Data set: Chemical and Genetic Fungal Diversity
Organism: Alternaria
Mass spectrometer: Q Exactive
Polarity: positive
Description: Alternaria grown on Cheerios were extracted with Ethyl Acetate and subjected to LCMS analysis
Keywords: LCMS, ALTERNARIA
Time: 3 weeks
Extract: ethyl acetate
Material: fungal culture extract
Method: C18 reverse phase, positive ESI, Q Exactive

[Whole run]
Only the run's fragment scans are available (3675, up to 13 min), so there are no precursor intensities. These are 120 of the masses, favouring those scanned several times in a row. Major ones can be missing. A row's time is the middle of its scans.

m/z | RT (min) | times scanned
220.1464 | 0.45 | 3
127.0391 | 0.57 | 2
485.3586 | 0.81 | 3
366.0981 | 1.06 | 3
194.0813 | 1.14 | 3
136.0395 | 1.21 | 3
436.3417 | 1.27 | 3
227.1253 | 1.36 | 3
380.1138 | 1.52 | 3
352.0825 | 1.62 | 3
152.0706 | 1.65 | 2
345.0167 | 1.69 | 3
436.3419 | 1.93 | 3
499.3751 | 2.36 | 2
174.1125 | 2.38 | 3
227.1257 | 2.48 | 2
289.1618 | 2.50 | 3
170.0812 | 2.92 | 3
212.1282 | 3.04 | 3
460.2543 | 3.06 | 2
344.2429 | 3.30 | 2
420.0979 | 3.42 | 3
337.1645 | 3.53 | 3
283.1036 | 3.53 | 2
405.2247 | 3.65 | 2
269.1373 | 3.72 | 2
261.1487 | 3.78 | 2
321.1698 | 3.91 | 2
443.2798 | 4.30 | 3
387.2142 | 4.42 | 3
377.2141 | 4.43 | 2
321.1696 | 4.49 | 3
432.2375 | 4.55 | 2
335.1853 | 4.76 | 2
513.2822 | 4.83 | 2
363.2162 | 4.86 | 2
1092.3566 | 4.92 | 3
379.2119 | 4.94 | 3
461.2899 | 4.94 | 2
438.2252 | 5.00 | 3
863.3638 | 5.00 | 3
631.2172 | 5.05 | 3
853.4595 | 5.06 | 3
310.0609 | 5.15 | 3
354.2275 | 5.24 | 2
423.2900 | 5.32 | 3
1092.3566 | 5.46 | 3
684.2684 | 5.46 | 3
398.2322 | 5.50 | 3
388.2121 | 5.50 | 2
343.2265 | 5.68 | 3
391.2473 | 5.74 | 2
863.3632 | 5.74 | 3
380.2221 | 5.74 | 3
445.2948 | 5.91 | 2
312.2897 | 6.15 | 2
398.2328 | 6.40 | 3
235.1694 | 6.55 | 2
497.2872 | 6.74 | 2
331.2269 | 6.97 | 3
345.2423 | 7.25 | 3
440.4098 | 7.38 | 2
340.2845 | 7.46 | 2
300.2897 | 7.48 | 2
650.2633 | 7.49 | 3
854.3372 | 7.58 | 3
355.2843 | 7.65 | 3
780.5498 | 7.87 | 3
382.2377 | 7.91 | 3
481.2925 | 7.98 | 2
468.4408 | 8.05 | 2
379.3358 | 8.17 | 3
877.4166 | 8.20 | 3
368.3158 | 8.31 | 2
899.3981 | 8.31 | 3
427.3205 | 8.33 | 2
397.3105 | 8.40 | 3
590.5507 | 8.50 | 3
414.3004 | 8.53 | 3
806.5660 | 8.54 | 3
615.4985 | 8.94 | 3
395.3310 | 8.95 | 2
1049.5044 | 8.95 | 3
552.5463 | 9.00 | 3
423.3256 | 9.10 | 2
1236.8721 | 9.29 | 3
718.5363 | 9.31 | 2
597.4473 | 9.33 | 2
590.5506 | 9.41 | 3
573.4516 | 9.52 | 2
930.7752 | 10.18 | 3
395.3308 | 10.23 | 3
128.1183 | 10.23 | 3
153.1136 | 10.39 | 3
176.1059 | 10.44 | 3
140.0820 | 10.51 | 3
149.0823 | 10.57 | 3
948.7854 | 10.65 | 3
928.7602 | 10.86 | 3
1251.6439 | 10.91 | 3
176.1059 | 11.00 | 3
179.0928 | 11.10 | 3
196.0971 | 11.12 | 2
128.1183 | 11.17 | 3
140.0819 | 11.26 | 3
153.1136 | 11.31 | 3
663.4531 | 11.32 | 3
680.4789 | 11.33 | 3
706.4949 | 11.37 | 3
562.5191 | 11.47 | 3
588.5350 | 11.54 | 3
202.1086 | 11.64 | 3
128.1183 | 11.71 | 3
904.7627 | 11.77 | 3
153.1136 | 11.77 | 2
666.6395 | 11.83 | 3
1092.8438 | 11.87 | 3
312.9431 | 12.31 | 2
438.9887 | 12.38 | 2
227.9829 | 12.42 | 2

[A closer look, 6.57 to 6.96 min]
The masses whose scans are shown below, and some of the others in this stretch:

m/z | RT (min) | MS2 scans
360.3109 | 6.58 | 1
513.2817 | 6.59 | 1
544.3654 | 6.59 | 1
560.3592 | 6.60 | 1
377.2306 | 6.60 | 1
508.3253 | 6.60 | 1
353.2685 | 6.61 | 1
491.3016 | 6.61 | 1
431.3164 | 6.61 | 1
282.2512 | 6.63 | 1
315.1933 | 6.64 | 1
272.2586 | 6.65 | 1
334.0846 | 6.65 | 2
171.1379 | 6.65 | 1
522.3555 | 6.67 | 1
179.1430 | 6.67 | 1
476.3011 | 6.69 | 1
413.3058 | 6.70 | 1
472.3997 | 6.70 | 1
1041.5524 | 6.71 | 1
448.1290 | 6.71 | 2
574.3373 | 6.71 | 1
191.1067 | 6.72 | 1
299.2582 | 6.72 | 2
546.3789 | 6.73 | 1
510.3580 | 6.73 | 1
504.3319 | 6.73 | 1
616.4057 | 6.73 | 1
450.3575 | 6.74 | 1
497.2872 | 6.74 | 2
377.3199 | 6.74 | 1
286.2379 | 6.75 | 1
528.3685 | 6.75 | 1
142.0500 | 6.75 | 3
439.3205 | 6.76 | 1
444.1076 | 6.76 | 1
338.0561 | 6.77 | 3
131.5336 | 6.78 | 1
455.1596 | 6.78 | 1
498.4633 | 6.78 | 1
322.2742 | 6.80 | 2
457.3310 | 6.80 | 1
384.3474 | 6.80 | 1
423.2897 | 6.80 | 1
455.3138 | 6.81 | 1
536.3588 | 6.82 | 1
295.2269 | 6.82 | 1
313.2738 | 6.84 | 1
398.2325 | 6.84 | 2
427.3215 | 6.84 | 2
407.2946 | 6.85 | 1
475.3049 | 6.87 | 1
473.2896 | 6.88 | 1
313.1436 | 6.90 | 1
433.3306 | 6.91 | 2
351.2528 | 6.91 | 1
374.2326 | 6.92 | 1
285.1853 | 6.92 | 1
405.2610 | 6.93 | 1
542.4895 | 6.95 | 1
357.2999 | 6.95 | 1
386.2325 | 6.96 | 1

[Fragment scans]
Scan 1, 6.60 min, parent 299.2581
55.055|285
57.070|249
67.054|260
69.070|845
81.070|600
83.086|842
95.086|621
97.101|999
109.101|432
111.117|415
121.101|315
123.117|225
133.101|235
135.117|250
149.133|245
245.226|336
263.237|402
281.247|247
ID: The ion is C18H35O3+.
Assigned peaks:
  55.055 C4H7+
  57.070 C4H9+
  67.054 C5H7+
  69.070 C5H9+
  81.070 C6H9+
  83.086 C6H11+
  95.086 C7H11+
  97.101 C7H13+
  109.101 C8H13+
  111.117 C8H15+
  123.117 C9H15+
  133.101 C10H13+
  135.117 C10H15+
  149.133 C11H17+
  245.226 C18H29+ (loss of 3 H2O)
  263.237 C18H31O+ (loss of 2 H2O)
  281.247 C18H33O2+ (loss of H2O)

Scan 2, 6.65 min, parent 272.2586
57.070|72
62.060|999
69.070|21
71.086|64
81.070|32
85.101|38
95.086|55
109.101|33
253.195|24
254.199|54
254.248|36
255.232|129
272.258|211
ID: [M+H]+ of NAE 14:0, C16H33NO2 (rule-based lipid annotation).
Assigned peaks:
  57.070 C4H9+
  62.060 C2H8NO+
  71.086 C5H11+
  95.086 C7H11+
  255.232 C16H31O2+ (loss of NH3)
  272.258 C16H34NO2+ precursor

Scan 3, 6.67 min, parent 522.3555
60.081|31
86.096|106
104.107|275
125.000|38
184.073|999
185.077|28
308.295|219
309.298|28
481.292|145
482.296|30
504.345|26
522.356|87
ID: [M+H]+ of LPC 18:1, C26H52NO7P (rule-based lipid annotation).
Assigned peaks:
  86.096 C5H12N+
  104.107 C5H14NO+
  184.073 C5H15NO4P+
  308.295 C20H38NO+
  522.356 C26H53NO7P+ precursor

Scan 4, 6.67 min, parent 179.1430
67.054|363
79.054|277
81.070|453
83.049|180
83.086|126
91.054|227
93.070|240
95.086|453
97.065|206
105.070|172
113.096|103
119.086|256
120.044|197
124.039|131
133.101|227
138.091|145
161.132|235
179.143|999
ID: The ion is C12H19O+.
Assigned peaks:
  67.054 C5H7+
  79.054 C6H7+
  81.070 C6H9+ (loss of C6H10O)
  83.049 C5H7O+ (loss of C7H12)
  83.086 C6H11+ (loss of C6H8O)
  91.054 C7H7+ (loss of C5H12O)
  93.070 C7H9+ (loss of C5H10O)
  95.086 C7H11+ (loss of C5H8O)
  97.065 C6H9O+ (loss of C6H10)
  105.070 C8H9+ (loss of C4H10O)
  113.096 C7H13O+ (loss of C5H6)
  119.086 C9H11+ (loss of C3H8O)
  133.101 C10H13+ (loss of C2H6O)
  161.132 C12H17+ (loss of H2O)
  179.143 C12H19O+ precursor

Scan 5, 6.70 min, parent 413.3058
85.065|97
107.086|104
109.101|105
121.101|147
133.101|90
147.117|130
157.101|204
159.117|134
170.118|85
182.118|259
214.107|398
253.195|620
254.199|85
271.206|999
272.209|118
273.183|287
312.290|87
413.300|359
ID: The ion is C27H41O3+.
Assigned peaks:
  85.065 C5H9O+
  107.086 C8H11+
  109.101 C8H13+
  133.101 C10H13+
  147.117 C11H15+
  157.101 C12H13+
  159.117 C12H15+
  253.195 C19H25+
  271.206 C19H27O+

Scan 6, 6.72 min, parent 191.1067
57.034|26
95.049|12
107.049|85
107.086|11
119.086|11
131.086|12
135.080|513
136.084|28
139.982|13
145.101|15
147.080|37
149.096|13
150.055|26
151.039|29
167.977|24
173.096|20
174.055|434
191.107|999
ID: The ion is C12H15O2+.
Assigned peaks:
  57.034 C3H5O+
  107.049 C7H7O+ (loss of C5H8O)
  135.080 C9H11O+ (loss of C3H4O)
  147.080 C10H11O+ (loss of C2H4O)
  191.107 C12H15O2+ precursor

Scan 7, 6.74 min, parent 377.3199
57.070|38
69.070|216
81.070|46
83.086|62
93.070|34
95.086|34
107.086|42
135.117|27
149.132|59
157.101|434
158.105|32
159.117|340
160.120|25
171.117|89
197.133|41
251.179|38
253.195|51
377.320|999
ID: The ion is C28H41+.
Assigned peaks:
  57.070 C4H9+
  69.070 C5H9+
  81.070 C6H9+
  83.086 C6H11+
  93.070 C7H9+
  95.086 C7H11+
  107.086 C8H11+
  135.117 C10H15+
  149.132 C11H17+
  157.101 C12H13+
  159.117 C12H15+
  171.117 C13H15+
  197.133 C15H17+
  251.179 C19H23+
  253.195 C19H25+
  377.320 C28H41+ precursor
Ranked candidates for C28H44O2 [M+H-2H2O]+:
  CC1=C(C=CC2=CCCC3(C)C2CCC3C(C)C=CC(C)C(C)C)CC(O)CC1O (0.06)
  CC(C)C(C)C=CC(C)C1CCC2C3=C(CCC21C)C1(C)CCC(O)CC1(O)C=C3 (in silico) (0.05)
  not listed (0.89)

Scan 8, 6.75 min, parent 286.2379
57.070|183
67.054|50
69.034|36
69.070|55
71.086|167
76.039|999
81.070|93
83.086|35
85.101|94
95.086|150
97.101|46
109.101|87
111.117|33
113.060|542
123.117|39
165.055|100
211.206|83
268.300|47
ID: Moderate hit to Gly-C14:0, CCCCCCCCCCCCCC(=O)NCC(=O)O; C16H31NO3 as [M+H]+. The formula is firmer than the structure. Chain isomers are possible.
Assigned peaks:
  57.070 C4H9+
  67.054 C5H7+
  69.070 C5H9+
  71.086 C5H11+
  76.039 C2H6NO2+
  81.070 C6H9+
  83.086 C6H11+
  85.101 C6H13+
  95.086 C7H11+
  97.101 C7H13+
  109.101 C8H13+
  111.117 C8H15+
  123.117 C9H15+

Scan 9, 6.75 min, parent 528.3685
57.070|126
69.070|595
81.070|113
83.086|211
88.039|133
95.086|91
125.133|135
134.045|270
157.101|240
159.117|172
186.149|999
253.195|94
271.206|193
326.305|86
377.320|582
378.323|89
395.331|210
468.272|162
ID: Best ion formula, uncertain: C32H50NO5+. This ion alone may not settle the call.
Assigned peaks:
  57.070 C4H9+
  69.070 C5H9+
  81.070 C6H9+
  83.086 C6H11+
  88.039 C3H6NO2+
  95.086 C7H11+
  125.133 C9H17+
  134.045 C4H8NO4+
  157.101 C12H13+
  159.117 C12H15+
  186.149 C10H20NO2+
  253.195 C19H25+
  271.206 C19H27O+
  326.305 C20H40NO2+
  377.320 C28H41+
  395.331 C28H43O+

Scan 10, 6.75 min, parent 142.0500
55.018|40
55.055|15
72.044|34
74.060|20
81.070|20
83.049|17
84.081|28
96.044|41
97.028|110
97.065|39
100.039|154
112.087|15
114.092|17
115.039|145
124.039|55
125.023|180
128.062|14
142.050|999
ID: The ion is C6H8NO3+.
Assigned peaks:
  55.018 C3H3O+ (loss of C3H5NO2)
  55.055 C4H7+ (loss of C2HNO3)
  72.044 C3H6NO+ (loss of C3H2O2)
  83.049 C5H7O+ (loss of CHNO2)
  96.044 C5H6NO+ (loss of CH2O2)
  97.028 C5H5O2+ (loss of CH3NO)
  100.039 C4H6NO2+ (loss of C2H2O)
  115.039 C5H7O3+ (loss of HCN)
  124.039 C6H6NO2+ (loss of H2O)
  125.023 C6H5O3+ (loss of NH3)
  142.050 C6H8NO3+ precursor

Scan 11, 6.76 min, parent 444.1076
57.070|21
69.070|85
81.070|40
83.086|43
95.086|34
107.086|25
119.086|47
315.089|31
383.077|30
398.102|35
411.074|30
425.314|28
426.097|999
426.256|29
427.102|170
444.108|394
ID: Likely formula C25H17NO7 ([M+H]+, ion C25H18NO7+).
Assigned peaks:
  426.097 C25H16NO6+ (loss of H2O)
  444.108 C25H18NO7+ precursor
Ranked candidates for C25H17NO7 [M+H]+:
  COc1ccc2c3c(n(-c4ccc(O)c(C(=O)O)c4)c(=O)c2c1OC)-c1ccccc1C3=O (0.35)
  not listed (0.65)

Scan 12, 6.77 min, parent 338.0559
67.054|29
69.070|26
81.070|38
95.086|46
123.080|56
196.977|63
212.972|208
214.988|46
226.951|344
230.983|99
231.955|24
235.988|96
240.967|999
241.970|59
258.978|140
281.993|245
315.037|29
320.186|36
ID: Reads as inorganic or metal-containing ion.

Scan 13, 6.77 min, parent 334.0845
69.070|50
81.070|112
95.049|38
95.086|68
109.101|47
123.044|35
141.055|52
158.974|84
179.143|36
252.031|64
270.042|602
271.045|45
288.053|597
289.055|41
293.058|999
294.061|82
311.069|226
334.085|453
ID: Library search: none. No formula scored well. Low-mass fragments fit 141.055 C7H9O3+, 95.086 C7H11+, 81.070 C6H9+.

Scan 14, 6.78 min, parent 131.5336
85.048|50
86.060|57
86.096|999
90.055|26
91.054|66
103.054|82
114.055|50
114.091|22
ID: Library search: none. No formula scored well.

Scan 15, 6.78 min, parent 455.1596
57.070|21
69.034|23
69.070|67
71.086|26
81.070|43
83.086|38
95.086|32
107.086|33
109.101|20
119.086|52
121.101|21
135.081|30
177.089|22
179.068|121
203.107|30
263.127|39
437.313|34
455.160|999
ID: Likely formula C24H29ClO5 ([M+Na]+, ion C24H29ClNaO5+). This scan alone may not settle the call.
Assigned peaks:
  57.070 C4H9+
  69.034 C4H5O+
  69.070 C5H9+
  71.086 C5H11+
  81.070 C6H9+
  83.086 C6H11+
  95.086 C7H11+
  107.086 C8H11+
  109.101 C8H13+
  119.086 C9H11+
  135.081 C9H11O+
  177.089 C9H14NaO2+
  179.068 C8H12NaO3+
  203.107 C13H15O2+
  263.127 C15H19O4+
  455.160 C24H29ClNaO5+ precursor

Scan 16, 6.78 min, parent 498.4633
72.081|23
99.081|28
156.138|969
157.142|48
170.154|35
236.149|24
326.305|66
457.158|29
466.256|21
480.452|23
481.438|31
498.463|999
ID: Likely formula C29H59N3O3 ([M+H]+, ion C29H60N3O3+).
Assigned peaks:
  156.138 C9H18NO+
  326.305 C20H40NO2+
  498.463 C29H60N3O3+ precursor

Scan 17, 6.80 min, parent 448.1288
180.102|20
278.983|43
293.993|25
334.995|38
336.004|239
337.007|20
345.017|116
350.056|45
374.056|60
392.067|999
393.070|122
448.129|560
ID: Reads as metal adduct ion.

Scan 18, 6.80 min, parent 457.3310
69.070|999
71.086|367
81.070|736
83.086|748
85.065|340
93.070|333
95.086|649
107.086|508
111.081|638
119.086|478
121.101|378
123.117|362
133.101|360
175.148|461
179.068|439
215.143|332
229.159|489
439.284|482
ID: [M+H]+ of C29H44O4; best candidate, uncertain: Callystatin A, CCC(C=CC1CC=CC(=O)O1)=CC(C)CC=CC(C)=CC(C)C(=O)C(C)C(O)C(C)CC.
Assigned peaks:
  69.070 C5H9+
  71.086 C5H11+
  81.070 C6H9+
  83.086 C6H11+
  85.065 C5H9O+
  93.070 C7H9+
  95.086 C7H11+
  107.086 C8H11+
  111.081 C7H11O+
  119.086 C9H11+
  123.117 C9H15+
  133.101 C10H13+
  175.148 C13H19+
  215.143 C15H19O+
  229.159 C16H21O+
Ranked candidates for C29H44O4 [M+H]+:
  Callystatin A, CCC(C=CC1CC=CC(=O)O1)=CC(C)CC=CC(C)=CC(C)C(=O)C(C)C(O)C(C)CC (0.52)
  CC(C)=CCCC1=C2C(CC3(C)C2CC(O)C2C4(C)CCC(O)C(C)C4CCC23C)OC1=O (0.07)
  CC(C)C(C)C=CC(C)C1CCCC23OC24C=CC25CC(O)CCC2(C)C4(CCC13C)OO5 (0.06)
  not listed (0.35)

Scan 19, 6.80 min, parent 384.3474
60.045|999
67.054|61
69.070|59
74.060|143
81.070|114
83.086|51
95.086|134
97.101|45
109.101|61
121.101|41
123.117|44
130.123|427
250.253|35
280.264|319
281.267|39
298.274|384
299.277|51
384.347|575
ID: Tentatively the lipid Cer 23:1;O2 (C23H45NO3, [M+H]+).
Assigned peaks:
  60.045 C2H6NO+
  67.054 C5H7+
  69.070 C5H9+
  74.060 C3H8NO+
  81.070 C6H9+
  83.086 C6H11+
  95.086 C7H11+
  97.101 C7H13+
  109.101 C8H13+
  123.117 C9H15+
  130.123 C7H16NO+
  280.264 C18H34NO+
  298.274 C18H36NO2+ (loss of C5H10O)
  384.347 C23H46NO3+ precursor

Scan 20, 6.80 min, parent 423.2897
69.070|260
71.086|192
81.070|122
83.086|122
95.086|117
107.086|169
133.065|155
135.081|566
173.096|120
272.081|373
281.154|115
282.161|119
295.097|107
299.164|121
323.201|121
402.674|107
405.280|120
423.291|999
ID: Best ion formula, uncertain: C28H39O3+. May be an in-source fragment.
Assigned peaks:
  69.070 C5H9+
  71.086 C5H11+
  81.070 C6H9+
  83.086 C6H11+
  95.086 C7H11+
  107.086 C8H11+
  133.065 C9H9O+
  135.081 C9H11O+
  173.096 C12H13O+
  281.154 C19H21O2+
  282.161 C19H22O2+•
  299.164 C19H23O3+
  323.201 C22H27O2+
  405.280 C28H37O2+ (loss of H2O)
  423.291 C28H39O3+ precursor

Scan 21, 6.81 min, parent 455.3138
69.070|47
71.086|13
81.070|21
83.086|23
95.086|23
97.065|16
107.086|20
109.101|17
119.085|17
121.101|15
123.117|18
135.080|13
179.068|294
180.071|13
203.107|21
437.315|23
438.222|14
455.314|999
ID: Best ion formula, uncertain: C29H43O4+. This scan alone may not settle the call.

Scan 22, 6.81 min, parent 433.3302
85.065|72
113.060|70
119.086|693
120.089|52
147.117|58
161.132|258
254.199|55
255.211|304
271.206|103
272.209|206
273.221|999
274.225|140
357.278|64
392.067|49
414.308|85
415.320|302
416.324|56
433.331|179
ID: Tentatively Barbourgenin, CC1C2C(CC3C4CCC5CC(O)CCC5(C)C4CCC32C)OC12CCC(CO)CO2 or a related isomer (C27H44O4, [M+H]+).
Assigned peaks:
  85.065 C5H9O+
  113.060 C6H9O2+
  119.086 C9H11+
  147.117 C11H15+
  161.132 C12H17+
  255.211 C19H27+
  271.206 C19H27O+
  273.221 C19H29O+
  357.278 C24H37O2+ (loss of C3H8O2)
  415.320 C27H43O3+ (loss of H2O)
  433.331 C27H45O4+ precursor

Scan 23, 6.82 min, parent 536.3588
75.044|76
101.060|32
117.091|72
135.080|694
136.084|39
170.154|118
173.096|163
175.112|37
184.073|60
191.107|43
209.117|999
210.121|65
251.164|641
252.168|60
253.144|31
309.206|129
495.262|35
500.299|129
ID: Likely formula C30H46O7 ([M+NH4]+, ion C30H50NO7+). Likely class: Benzene and substituted derivatives.
Assigned peaks:
  75.044 C3H7O2+
  117.091 C6H13O2+
  135.080 C9H11O+
  170.154 C10H20NO+
  173.096 C12H13O+
  191.107 C12H15O2+
  209.117 C12H17O3+
  251.164 C15H23O3+
  309.206 C18H29O4+

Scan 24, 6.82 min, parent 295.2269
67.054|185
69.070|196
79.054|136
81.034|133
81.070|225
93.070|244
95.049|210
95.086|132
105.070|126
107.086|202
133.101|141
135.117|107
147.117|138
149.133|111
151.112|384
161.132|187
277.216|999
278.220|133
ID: Tentatively the lipid FA 18:3;O (C18H30O3, [M+H]+).
Assigned peaks:
  67.054 C5H7+
  69.070 C5H9+
  79.054 C6H7+
  81.034 C5H5O+
  81.070 C6H9+
  93.070 C7H9+
  95.049 C6H7O+
  95.086 C7H11+
  105.070 C8H9+
  107.086 C8H11+
  133.101 C10H13+
  135.117 C10H15+
  147.117 C11H15+
  149.133 C11H17+
  151.112 C10H15O+
  161.132 C12H17+
  277.216 C18H29O2+ (loss of H2O)

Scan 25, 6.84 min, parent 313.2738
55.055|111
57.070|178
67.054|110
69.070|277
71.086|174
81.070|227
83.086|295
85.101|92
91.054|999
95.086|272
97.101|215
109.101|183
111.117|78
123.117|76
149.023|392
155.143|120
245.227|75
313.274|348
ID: The ion is C19H37O3+.
Assigned peaks:
  55.055 C4H7+
  57.070 C4H9+
  67.054 C5H7+
  69.070 C5H9+
  71.086 C5H11+
  81.070 C6H9+
  83.086 C6H11+
  85.101 C6H13+
  91.054 C7H7+
  95.086 C7H11+
  97.101 C7H13+
  109.101 C8H13+
  111.117 C8H15+
  123.117 C9H15+
  155.143 C10H19O+
  245.227 C18H29+
  313.274 C19H37O3+ precursor

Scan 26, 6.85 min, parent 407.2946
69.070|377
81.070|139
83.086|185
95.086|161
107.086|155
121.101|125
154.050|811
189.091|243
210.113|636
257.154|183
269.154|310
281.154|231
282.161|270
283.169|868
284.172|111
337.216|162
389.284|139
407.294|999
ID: Likely formula C28H38O2 ([M+H]+, ion C28H39O2+).
Assigned peaks:
  69.070 C5H9+
  81.070 C6H9+
  83.086 C6H11+
  95.086 C7H11+
  107.086 C8H11+
  189.091 C12H13O2+
  257.154 C17H21O2+
  269.154 C18H21O2+
  281.154 C19H21O2+
  282.161 C19H22O2+•
  283.169 C19H23O2+
  337.216 C23H29O2+ (loss of C5H10)
  389.284 C28H37O+ (loss of H2O)
  407.294 C28H39O2+ precursor

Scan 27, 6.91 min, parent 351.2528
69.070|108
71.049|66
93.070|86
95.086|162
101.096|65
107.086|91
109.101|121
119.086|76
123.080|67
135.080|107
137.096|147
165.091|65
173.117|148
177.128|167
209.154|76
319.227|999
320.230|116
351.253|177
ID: Likely formula C21H34O4 ([M+H]+, ion C21H35O4+).
Assigned peaks:
  69.070 C5H9+
  71.049 C4H7O+
  93.070 C7H9+
  95.086 C7H11+
  101.096 C6H13O+
  107.086 C8H11+
  109.101 C8H13+
  119.086 C9H11+
  123.080 C8H11O+
  135.080 C9H11O+
  137.096 C9H13O+
  165.091 C10H13O2+
  173.117 C9H17O3+
  177.128 C12H17O+
  209.154 C13H21O2+
  319.227 C20H31O3+ (loss of CH4O)
  351.253 C21H35O4+ precursor

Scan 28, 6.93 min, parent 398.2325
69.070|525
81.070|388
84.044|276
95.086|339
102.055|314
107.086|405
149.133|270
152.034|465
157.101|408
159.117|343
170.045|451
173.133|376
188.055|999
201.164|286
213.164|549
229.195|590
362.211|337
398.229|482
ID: Likely formula C24H31NO4 ([M+H]+, ion C24H32NO4+).
Assigned peaks:
  69.070 C5H9+
  81.070 C6H9+
  84.044 C4H6NO+
  95.086 C7H11+
  102.055 C4H8NO2+
  107.086 C8H11+
  149.133 C11H17+
  152.034 C7H6NO3+
  157.101 C12H13+
  159.117 C12H15+
  170.045 C7H8NO4+
  173.133 C13H17+
  201.164 C15H21+
  213.164 C16H21+
  229.195 C17H25+
  362.211 C24H28NO2+ (loss of 2 H2O)
  398.229 C24H32NO4+ precursor
Ranked candidates for C24H31NO4 [M+H]+:
  Altercrasin E, CC=CC1C=C2C=CC3CC(C)CCC3C2(C)C(=O)C12C(=O)NC(C(C)O)C2=O (0.11)
  CC=CC=CC1C=CC2CC(C)C=CC2C1(C)C(O)=C1C(=O)NC(C(C)O)C1=O (in silico) (0.05)
  not listed (0.84)

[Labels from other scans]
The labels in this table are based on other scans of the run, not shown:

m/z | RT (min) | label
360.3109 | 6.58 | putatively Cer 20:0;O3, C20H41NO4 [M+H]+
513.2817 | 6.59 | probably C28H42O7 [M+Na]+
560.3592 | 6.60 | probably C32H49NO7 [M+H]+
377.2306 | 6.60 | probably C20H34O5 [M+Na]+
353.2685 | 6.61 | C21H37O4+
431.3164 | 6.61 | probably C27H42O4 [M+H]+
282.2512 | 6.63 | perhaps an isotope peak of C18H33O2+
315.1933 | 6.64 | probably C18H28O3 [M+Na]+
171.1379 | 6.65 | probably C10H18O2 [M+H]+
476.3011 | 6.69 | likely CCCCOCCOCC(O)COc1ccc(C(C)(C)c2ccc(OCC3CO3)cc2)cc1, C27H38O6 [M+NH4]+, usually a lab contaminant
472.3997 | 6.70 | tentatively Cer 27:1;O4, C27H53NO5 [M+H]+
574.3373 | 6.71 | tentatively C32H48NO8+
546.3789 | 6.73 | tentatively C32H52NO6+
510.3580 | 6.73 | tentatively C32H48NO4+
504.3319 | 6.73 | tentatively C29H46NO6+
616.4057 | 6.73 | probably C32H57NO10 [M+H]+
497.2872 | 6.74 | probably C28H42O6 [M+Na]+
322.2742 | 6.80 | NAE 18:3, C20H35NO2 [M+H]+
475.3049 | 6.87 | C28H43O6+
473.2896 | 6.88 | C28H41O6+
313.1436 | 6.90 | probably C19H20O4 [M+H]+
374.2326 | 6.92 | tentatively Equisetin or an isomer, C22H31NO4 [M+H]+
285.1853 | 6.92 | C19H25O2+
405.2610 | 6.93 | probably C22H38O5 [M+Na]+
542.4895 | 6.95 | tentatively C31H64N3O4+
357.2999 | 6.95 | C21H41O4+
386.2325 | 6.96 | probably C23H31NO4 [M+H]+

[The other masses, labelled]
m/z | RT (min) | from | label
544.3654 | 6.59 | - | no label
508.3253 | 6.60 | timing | probably [M+NH4]+ of the molecule that gives 513.2817 (C28H42O7)
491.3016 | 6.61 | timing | probably [M+H]+ of the molecule that gives 513.2817 (C28H42O7)
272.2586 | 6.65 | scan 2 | NAE 14:0, C16H33NO2 [M+H]+
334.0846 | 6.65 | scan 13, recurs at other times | no label (perhaps background, or a peak's tail)
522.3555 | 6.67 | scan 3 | LPC 18:1, C26H52NO7P [M+H]+
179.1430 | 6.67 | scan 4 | C12H19O+
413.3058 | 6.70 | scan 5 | C27H41O3+
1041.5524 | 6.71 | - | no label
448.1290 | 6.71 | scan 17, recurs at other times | probably a metal adduct ion (perhaps background, or a peak's tail)
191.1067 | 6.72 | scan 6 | C12H15O2+
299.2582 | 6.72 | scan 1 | C18H35O3+
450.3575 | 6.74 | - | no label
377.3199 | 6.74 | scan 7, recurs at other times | C28H41+ (perhaps background, or a peak's tail)
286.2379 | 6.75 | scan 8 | tentatively Gly-C14:0 or an isomer, C16H31NO3 [M+H]+
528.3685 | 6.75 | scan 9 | tentatively C32H50NO5+
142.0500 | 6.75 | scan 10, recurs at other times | C6H8NO3+ (perhaps background, or a peak's tail)
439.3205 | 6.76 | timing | probably [M+H-H2O]+ of the molecule that gives 457.3310 (tentatively Callystatin A)
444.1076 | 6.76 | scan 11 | probably C25H17NO7 [M+H]+
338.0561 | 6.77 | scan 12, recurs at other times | probably an inorganic or metal-containing ion (perhaps background, or a peak's tail)
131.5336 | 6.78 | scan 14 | no label
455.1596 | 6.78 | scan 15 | probably C24H29ClO5 [M+Na]+
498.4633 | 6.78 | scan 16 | probably C29H59N3O3 [M+H]+
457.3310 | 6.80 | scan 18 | tentatively Callystatin A, C29H44O4 [M+H]+
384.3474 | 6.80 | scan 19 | tentatively Cer 23:1;O2, C23H45NO3 [M+H]+
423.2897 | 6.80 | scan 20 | tentatively C28H39O3+
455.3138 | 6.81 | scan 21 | tentatively C29H43O4+
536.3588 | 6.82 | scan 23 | probably C30H46O7 [M+NH4]+
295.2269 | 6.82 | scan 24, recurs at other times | tentatively FA 18:3;O, C18H30O3 [M+H]+ (perhaps background, or a peak's tail)
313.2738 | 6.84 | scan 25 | C19H37O3+
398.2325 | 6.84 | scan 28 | probably C24H31NO4 [M+H]+
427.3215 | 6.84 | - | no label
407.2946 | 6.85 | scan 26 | probably C28H38O2 [M+H]+
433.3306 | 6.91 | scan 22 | tentatively Barbourgenin or an isomer, C27H44O4 [M+H]+
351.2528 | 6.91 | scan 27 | probably C21H34O4 [M+H]+

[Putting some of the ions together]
- At 6.59 min, 3 masses probably come from one molecule, C28H42O7: 513.2817 [M+Na]+, 491.3016 [M+H]+ and 508.3253 [M+NH4]+.
- At 6.80 min, 2 masses probably come from one molecule, tentatively Callystatin A (C29H44O4): 457.3310 [M+H]+ and 439.3205 [M+H-H2O]+.